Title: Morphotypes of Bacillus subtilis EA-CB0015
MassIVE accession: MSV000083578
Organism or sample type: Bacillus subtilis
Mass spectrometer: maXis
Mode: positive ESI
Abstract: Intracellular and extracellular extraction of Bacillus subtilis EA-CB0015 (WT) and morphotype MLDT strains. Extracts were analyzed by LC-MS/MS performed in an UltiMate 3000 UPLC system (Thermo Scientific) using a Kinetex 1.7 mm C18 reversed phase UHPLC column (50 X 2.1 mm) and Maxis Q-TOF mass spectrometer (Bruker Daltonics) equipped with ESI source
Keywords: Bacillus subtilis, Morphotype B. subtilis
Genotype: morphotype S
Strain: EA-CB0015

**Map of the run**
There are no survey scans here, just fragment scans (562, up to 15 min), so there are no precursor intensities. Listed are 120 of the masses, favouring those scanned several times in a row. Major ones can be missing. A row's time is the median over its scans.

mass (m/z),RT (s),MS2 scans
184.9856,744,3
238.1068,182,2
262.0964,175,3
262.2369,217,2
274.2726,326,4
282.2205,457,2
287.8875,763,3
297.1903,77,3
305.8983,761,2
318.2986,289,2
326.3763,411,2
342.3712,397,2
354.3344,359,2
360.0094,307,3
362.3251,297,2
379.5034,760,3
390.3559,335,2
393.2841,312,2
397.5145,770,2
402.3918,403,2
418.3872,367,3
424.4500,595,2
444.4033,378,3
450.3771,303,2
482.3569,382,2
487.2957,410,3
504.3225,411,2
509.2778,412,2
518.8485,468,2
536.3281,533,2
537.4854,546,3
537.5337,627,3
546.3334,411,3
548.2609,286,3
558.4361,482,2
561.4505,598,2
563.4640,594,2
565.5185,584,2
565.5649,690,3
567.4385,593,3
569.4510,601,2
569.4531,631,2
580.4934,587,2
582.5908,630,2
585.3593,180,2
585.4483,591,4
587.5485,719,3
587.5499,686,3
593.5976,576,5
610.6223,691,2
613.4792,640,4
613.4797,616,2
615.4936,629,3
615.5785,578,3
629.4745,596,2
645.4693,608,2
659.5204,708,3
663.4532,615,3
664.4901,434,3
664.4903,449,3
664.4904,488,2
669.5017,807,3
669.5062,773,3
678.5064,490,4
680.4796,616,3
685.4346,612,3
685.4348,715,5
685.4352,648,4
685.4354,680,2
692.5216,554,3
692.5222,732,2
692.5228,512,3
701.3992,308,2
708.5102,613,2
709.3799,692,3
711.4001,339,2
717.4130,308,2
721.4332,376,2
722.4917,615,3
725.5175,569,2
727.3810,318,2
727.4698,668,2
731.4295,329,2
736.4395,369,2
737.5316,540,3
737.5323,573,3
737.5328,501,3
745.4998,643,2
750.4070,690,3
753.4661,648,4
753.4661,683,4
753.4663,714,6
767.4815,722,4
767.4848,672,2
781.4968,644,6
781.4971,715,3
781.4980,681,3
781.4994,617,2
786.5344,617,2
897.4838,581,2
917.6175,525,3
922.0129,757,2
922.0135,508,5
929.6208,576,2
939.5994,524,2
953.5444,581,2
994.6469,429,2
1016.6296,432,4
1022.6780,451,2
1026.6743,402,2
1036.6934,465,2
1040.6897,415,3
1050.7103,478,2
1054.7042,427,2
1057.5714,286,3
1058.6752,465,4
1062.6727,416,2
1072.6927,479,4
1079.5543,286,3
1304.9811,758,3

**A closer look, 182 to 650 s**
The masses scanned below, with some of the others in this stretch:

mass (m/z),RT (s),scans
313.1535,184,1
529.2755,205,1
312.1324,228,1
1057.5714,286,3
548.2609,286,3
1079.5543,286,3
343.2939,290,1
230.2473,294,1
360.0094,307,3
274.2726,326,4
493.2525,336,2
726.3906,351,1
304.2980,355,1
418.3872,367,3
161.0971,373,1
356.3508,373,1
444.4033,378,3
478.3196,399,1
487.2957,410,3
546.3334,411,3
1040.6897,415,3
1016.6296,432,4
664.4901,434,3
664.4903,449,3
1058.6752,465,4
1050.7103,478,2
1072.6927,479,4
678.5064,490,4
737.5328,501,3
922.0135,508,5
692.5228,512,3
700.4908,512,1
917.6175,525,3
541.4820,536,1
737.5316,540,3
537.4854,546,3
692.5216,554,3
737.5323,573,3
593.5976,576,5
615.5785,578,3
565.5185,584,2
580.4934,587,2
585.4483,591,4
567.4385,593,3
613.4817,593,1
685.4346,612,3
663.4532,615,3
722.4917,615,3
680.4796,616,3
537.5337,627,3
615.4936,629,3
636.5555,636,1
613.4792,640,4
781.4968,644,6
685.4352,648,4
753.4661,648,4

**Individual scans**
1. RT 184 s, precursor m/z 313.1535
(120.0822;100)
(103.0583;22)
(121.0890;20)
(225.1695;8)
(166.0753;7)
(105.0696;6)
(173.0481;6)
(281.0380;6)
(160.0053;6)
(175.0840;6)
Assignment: Ion C18H21N2O3+, likely [M+H]+ of C18H20N2O3; structure open. Estimated probability 0.98.
Candidates for C18H20N2O3 [M+H]+, with the chance of each: 0.34 Phe-Phe, NC(Cc1ccccc1)C(=O)NC(Cc1ccccc1)C(=O)O; 0.03 Cc1ccc(NC(=O)NC(Cc2ccccc2)C(=O)O)cc1C; 0.63 something else
Annotated peaks: 120.0822: C8H10N+; 105.0696: C8H9+

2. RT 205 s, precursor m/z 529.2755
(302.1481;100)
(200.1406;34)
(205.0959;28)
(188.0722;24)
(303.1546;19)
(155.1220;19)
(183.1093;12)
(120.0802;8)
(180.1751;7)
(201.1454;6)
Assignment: Ion C26H37N6O6+, likely [M+H]+ of C26H36N6O6; structure open. Estimated probability 0.96.
Candidates for C26H36N6O6 [M+H]+, with the chance of each: 0.14 CCC(C)C(NC(=O)C(N)CC(N)=O)C(=O)N1CCCC1C(=O)NC(Cc1c[nH]c2ccccc12)C(=O)O (in silico); 0.04 CC(C)CC(NC(=O)C(N)CC(N)=O)C(=O)N1CCCC1C(=O)NC(Cc1c[nH]c2ccccc12)C(=O)O (in silico); 0.82 something else
Annotated peaks: 200.1406: C9H18N3O2+; 188.0722: C11H10NO2+; 183.1093: C4H15N4O4+; 180.1751: C12H22N+; 120.0802: C8H10N+

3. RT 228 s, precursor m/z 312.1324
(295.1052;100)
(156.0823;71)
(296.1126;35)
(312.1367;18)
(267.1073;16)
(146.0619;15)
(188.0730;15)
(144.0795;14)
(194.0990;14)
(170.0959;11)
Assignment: Ion formula C17H18N3O3+; adduct and structure open.

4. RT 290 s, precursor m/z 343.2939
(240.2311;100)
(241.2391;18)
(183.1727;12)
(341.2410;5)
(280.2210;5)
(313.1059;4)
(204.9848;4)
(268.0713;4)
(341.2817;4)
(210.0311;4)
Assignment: Ion formula C19H39N2O3+; adduct and structure open. Estimated probability 1.00. Class: Carboxylic acids and derivatives.
Annotated peaks: 240.2311: C15H30NO+

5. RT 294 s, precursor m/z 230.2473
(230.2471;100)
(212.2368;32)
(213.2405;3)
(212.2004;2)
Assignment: Ion formula C14H32NO+; adduct and structure open. Estimated probability 0.97.
Candidates for C14H31NO [M+H]+, with the chance of each: 0.11 12-(dimethylamino)dodecan-2-ol, CC(O)CCCCCCCCCCN(C)C; 0.04 12-(dimethylamino)dodecan-6-ol, CCCCCC(O)CCCCCCN(C)C; 0.85 something else
Annotated peaks: 230.2471: C14H32NO+ precursor; 212.2368: C14H30N+

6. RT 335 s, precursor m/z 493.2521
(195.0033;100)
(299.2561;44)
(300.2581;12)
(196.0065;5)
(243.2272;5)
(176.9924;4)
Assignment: [M+Na]+ of LPG 15:0, C21H43O9P. Estimated probability 0.92.
Annotated peaks: 195.0033: C3H9NaO6P+; 176.9924: C3H7NaO5P+

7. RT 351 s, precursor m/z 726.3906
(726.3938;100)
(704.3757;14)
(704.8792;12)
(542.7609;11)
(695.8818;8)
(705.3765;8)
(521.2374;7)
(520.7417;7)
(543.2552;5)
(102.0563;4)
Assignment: By mass alone: 102.0563 C4H8NO2+.

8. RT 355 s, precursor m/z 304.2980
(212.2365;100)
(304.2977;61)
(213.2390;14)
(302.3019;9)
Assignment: Ion formula C21H38N+; adduct and structure open. Estimated probability 0.95.
Annotated peaks: 304.2977: C21H38N+ precursor; 212.2365: C14H30N+

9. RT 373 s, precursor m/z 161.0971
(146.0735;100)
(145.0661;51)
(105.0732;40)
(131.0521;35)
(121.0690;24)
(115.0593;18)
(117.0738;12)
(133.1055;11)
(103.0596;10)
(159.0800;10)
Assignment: Ion formula probably C11H13O+. Possibly formed in the source. Estimated probability 0.88.
Annotated peaks: 145.0661: C10H9O+

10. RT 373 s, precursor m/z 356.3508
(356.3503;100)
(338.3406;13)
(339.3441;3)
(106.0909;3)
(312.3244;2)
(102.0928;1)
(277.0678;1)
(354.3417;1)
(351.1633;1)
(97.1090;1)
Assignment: Ion formula C22H46NO2+; adduct and structure open. Estimated probability 0.91.
Candidates for C22H45NO2 [M+H]+, with the chance of each: 0.11 N-butyl-12-hydroxyoctadecanamide, CCCCCCC(O)CCCCCCCCCCC(=O)NCCCC; 0.05 n-oleyldiethanolamine, CCCCCCCCC=CCCCCCCCCN(CCO)CCO; 0.03 6-(hexadecylamino)hexanoic acid, CCCCCCCCCCCCCCCCNCCCCCC(=O)O; 0.81 something else
Annotated peaks: 356.3503: C22H46NO2+ precursor; 338.3406: C22H44NO+; 312.3244: C20H42NO+; 102.0928: C5H12NO+

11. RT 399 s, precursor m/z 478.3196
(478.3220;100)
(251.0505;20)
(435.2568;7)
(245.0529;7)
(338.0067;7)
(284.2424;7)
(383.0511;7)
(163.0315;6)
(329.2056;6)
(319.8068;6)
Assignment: Ion formula probably C33H40N3+. A better scan would help confirm this.

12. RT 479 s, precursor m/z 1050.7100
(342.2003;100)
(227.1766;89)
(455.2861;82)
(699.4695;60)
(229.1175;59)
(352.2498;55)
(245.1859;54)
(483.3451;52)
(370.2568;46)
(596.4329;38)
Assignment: Ion C54H96N7O13+, likely [M+H]+ of C54H95N7O13; structure open. Estimated probability 0.94.
Annotated peaks: 245.1859: C12H25N2O3+; 227.1766: C12H23N2O2+

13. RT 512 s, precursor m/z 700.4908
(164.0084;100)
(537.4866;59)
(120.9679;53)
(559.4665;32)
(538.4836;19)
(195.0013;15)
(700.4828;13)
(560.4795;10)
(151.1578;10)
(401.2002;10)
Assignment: Ion C36H72NNaO8P+, likely [M+Na]+ of C36H72NO8P; structure open. Estimated probability 0.92.
Annotated peaks: 700.4828: C36H72NNaO8P+ precursor; 560.4795: C32H67NO4P+; 164.0084: C2H8NNaO4P+; 120.9679: C2H2O4P+

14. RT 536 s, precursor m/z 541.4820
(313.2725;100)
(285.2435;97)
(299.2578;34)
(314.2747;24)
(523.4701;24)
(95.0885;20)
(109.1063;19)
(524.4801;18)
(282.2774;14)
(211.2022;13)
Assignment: Ion C33H65O5+, likely [M+H]+ of C33H64O5; structure open. Estimated probability 0.97.
Annotated peaks: 523.4701: C33H63O4+; 313.2725: C19H37O3+; 299.2578: C18H35O3+; 285.2435: C17H33O3+

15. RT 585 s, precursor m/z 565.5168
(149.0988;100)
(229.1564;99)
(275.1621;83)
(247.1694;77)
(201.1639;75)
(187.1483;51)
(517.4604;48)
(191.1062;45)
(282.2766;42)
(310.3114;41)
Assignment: No annotation.

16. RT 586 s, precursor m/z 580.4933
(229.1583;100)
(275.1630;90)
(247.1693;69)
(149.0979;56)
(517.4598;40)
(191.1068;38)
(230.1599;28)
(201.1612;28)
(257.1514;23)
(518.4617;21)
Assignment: Ion formula C35H66NO5+; adduct and structure open. Estimated probability 0.98.
Annotated peaks: 518.4617: C33H60NO3+; 517.4598: C34H61O3+; 275.1630: C17H23O3+; 247.1693: C16H23O2+; 229.1583: C16H21O+; 191.1068: C12H15O2+; 149.0979: C10H13O+

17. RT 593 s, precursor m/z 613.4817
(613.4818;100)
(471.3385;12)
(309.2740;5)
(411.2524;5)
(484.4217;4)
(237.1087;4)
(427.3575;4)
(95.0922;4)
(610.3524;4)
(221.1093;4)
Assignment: Ion formula probably C37H66NaO5+. This ion alone may not settle the call.

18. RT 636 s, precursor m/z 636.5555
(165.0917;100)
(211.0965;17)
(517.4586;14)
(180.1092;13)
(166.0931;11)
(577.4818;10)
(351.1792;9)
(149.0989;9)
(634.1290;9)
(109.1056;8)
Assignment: Ion formula probably C39H74NO5+. Estimated probability 0.58.
Annotated peaks: 577.4818: C36H65O5+; 517.4586: C34H61O3+; 211.0965: C11H15O4+; 165.0917: C10H13O2+

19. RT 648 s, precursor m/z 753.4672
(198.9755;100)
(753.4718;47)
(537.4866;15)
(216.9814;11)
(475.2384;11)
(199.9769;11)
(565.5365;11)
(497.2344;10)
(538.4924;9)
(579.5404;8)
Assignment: Ion formula probably C39H71NaO10P+.
Annotated peaks: 753.4718: C39H71NaO10P+ precursor; 579.5404: C37H71O4+; 198.9755: C5H5NaO5P+

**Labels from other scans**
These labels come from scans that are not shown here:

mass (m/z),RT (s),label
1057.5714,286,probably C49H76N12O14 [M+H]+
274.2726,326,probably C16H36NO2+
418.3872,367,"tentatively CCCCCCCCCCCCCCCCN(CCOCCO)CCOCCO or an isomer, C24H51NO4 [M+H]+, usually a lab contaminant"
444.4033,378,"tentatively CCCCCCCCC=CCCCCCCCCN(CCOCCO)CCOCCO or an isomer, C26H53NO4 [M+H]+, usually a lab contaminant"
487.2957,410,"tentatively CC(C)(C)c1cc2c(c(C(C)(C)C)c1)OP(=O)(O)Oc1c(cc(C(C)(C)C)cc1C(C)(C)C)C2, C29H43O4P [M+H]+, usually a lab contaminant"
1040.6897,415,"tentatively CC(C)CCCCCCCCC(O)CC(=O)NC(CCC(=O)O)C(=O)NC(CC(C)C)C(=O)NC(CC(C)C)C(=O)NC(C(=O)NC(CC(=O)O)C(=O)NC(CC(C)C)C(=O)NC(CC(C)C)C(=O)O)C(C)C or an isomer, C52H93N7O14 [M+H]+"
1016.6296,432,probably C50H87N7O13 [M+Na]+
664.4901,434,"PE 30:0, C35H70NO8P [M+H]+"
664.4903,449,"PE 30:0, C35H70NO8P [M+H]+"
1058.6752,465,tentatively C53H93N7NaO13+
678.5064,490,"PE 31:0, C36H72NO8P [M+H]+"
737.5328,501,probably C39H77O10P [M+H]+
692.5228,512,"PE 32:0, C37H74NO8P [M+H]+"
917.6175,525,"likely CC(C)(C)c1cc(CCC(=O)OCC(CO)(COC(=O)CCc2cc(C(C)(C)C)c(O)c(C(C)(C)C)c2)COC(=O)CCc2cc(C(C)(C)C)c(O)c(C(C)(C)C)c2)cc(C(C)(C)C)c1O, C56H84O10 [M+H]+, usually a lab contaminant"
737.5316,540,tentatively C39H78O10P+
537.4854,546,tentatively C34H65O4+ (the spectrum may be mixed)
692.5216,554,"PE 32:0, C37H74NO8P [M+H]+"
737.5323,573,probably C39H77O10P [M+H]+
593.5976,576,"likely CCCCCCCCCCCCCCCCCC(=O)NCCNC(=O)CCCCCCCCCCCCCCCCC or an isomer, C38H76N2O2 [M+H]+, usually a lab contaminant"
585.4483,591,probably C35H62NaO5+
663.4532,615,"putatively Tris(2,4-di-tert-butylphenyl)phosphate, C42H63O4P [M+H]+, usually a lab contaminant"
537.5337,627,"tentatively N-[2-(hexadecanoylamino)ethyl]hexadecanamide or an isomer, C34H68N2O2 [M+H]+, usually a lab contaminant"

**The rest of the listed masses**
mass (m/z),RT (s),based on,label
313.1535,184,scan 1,probably C18H20N2O3 [M+H]+
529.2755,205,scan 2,probably C26H36N6O6 [M+H]+
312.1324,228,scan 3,probably C17H18N3O3+
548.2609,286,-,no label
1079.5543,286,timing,probably [M+Na]+ of the molecule that gives 1057.5714 (C49H76N12O14)
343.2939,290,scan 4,C19H39N2O3+
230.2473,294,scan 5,"C14H32NO+, in a PEG-type series, so probably a contaminant"
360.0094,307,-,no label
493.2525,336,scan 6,"LPG 15:0, C21H43O9P [M+Na]+"
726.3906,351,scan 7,no label
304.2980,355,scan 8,C21H38N+
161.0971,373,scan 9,tentatively C11H13O+
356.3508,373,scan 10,C22H46NO2+
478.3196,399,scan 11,tentatively C33H40N3+
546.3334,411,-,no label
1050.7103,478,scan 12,probably C54H95N7O13 [M+H]+
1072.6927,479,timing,probably [M+Na]+ of the molecule that gives 1050.7103 (C54H95N7O13)
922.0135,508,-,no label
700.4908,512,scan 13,probably C36H72NO8P [M+Na]+
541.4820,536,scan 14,probably C33H64O5 [M+H]+
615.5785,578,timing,"probably [M+Na]+ of the molecule that gives 593.5976 (C38H76N2O2), usually a lab contaminant"
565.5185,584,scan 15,no label
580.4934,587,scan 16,C35H66NO5+
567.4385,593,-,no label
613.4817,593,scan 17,tentatively C37H66NaO5+
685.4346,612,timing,"probably [M+Na]+ of the molecule that gives 663.4532 (putatively Tris(2,4-di-tert-butylphenyl)phosphate), usually a lab contaminant"
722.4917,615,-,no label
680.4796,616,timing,"probably [M+NH4]+ of the molecule that gives 663.4532 (putatively Tris(2,4-di-tert-butylphenyl)phosphate), usually a lab contaminant"
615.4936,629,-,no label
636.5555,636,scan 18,tentatively C39H74NO5+
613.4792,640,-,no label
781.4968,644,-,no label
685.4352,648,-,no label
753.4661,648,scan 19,tentatively C39H71NaO10P+

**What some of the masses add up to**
- At 286 s, 2 masses probably come from one molecule, C49H76N12O14: 1057.5714 [M+H]+ and 1079.5543 [M+Na]+.
- At 478 s, 2 masses probably come from one molecule, C54H95N7O13: 1050.7103 [M+H]+ and 1072.6927 [M+Na]+.
- At 576 s, 2 masses probably come from one molecule, likely CCCCCCCCCCCCCCCCCC(=O)NCCNC(=O)CCCCCCCCCCCCCCCCC or an isomer (C38H76N2O2), usually a lab contaminant: 593.5976 [M+H]+ and 615.5785 [M+Na]+.
- At 615 s, 3 masses probably come from one molecule, putatively Tris(2,4-di-tert-butylphenyl)phosphate (C42H63O4P), usually a lab contaminant: 663.4532 [M+H]+, 685.4346 [M+Na]+ and 680.4796 [M+NH4]+.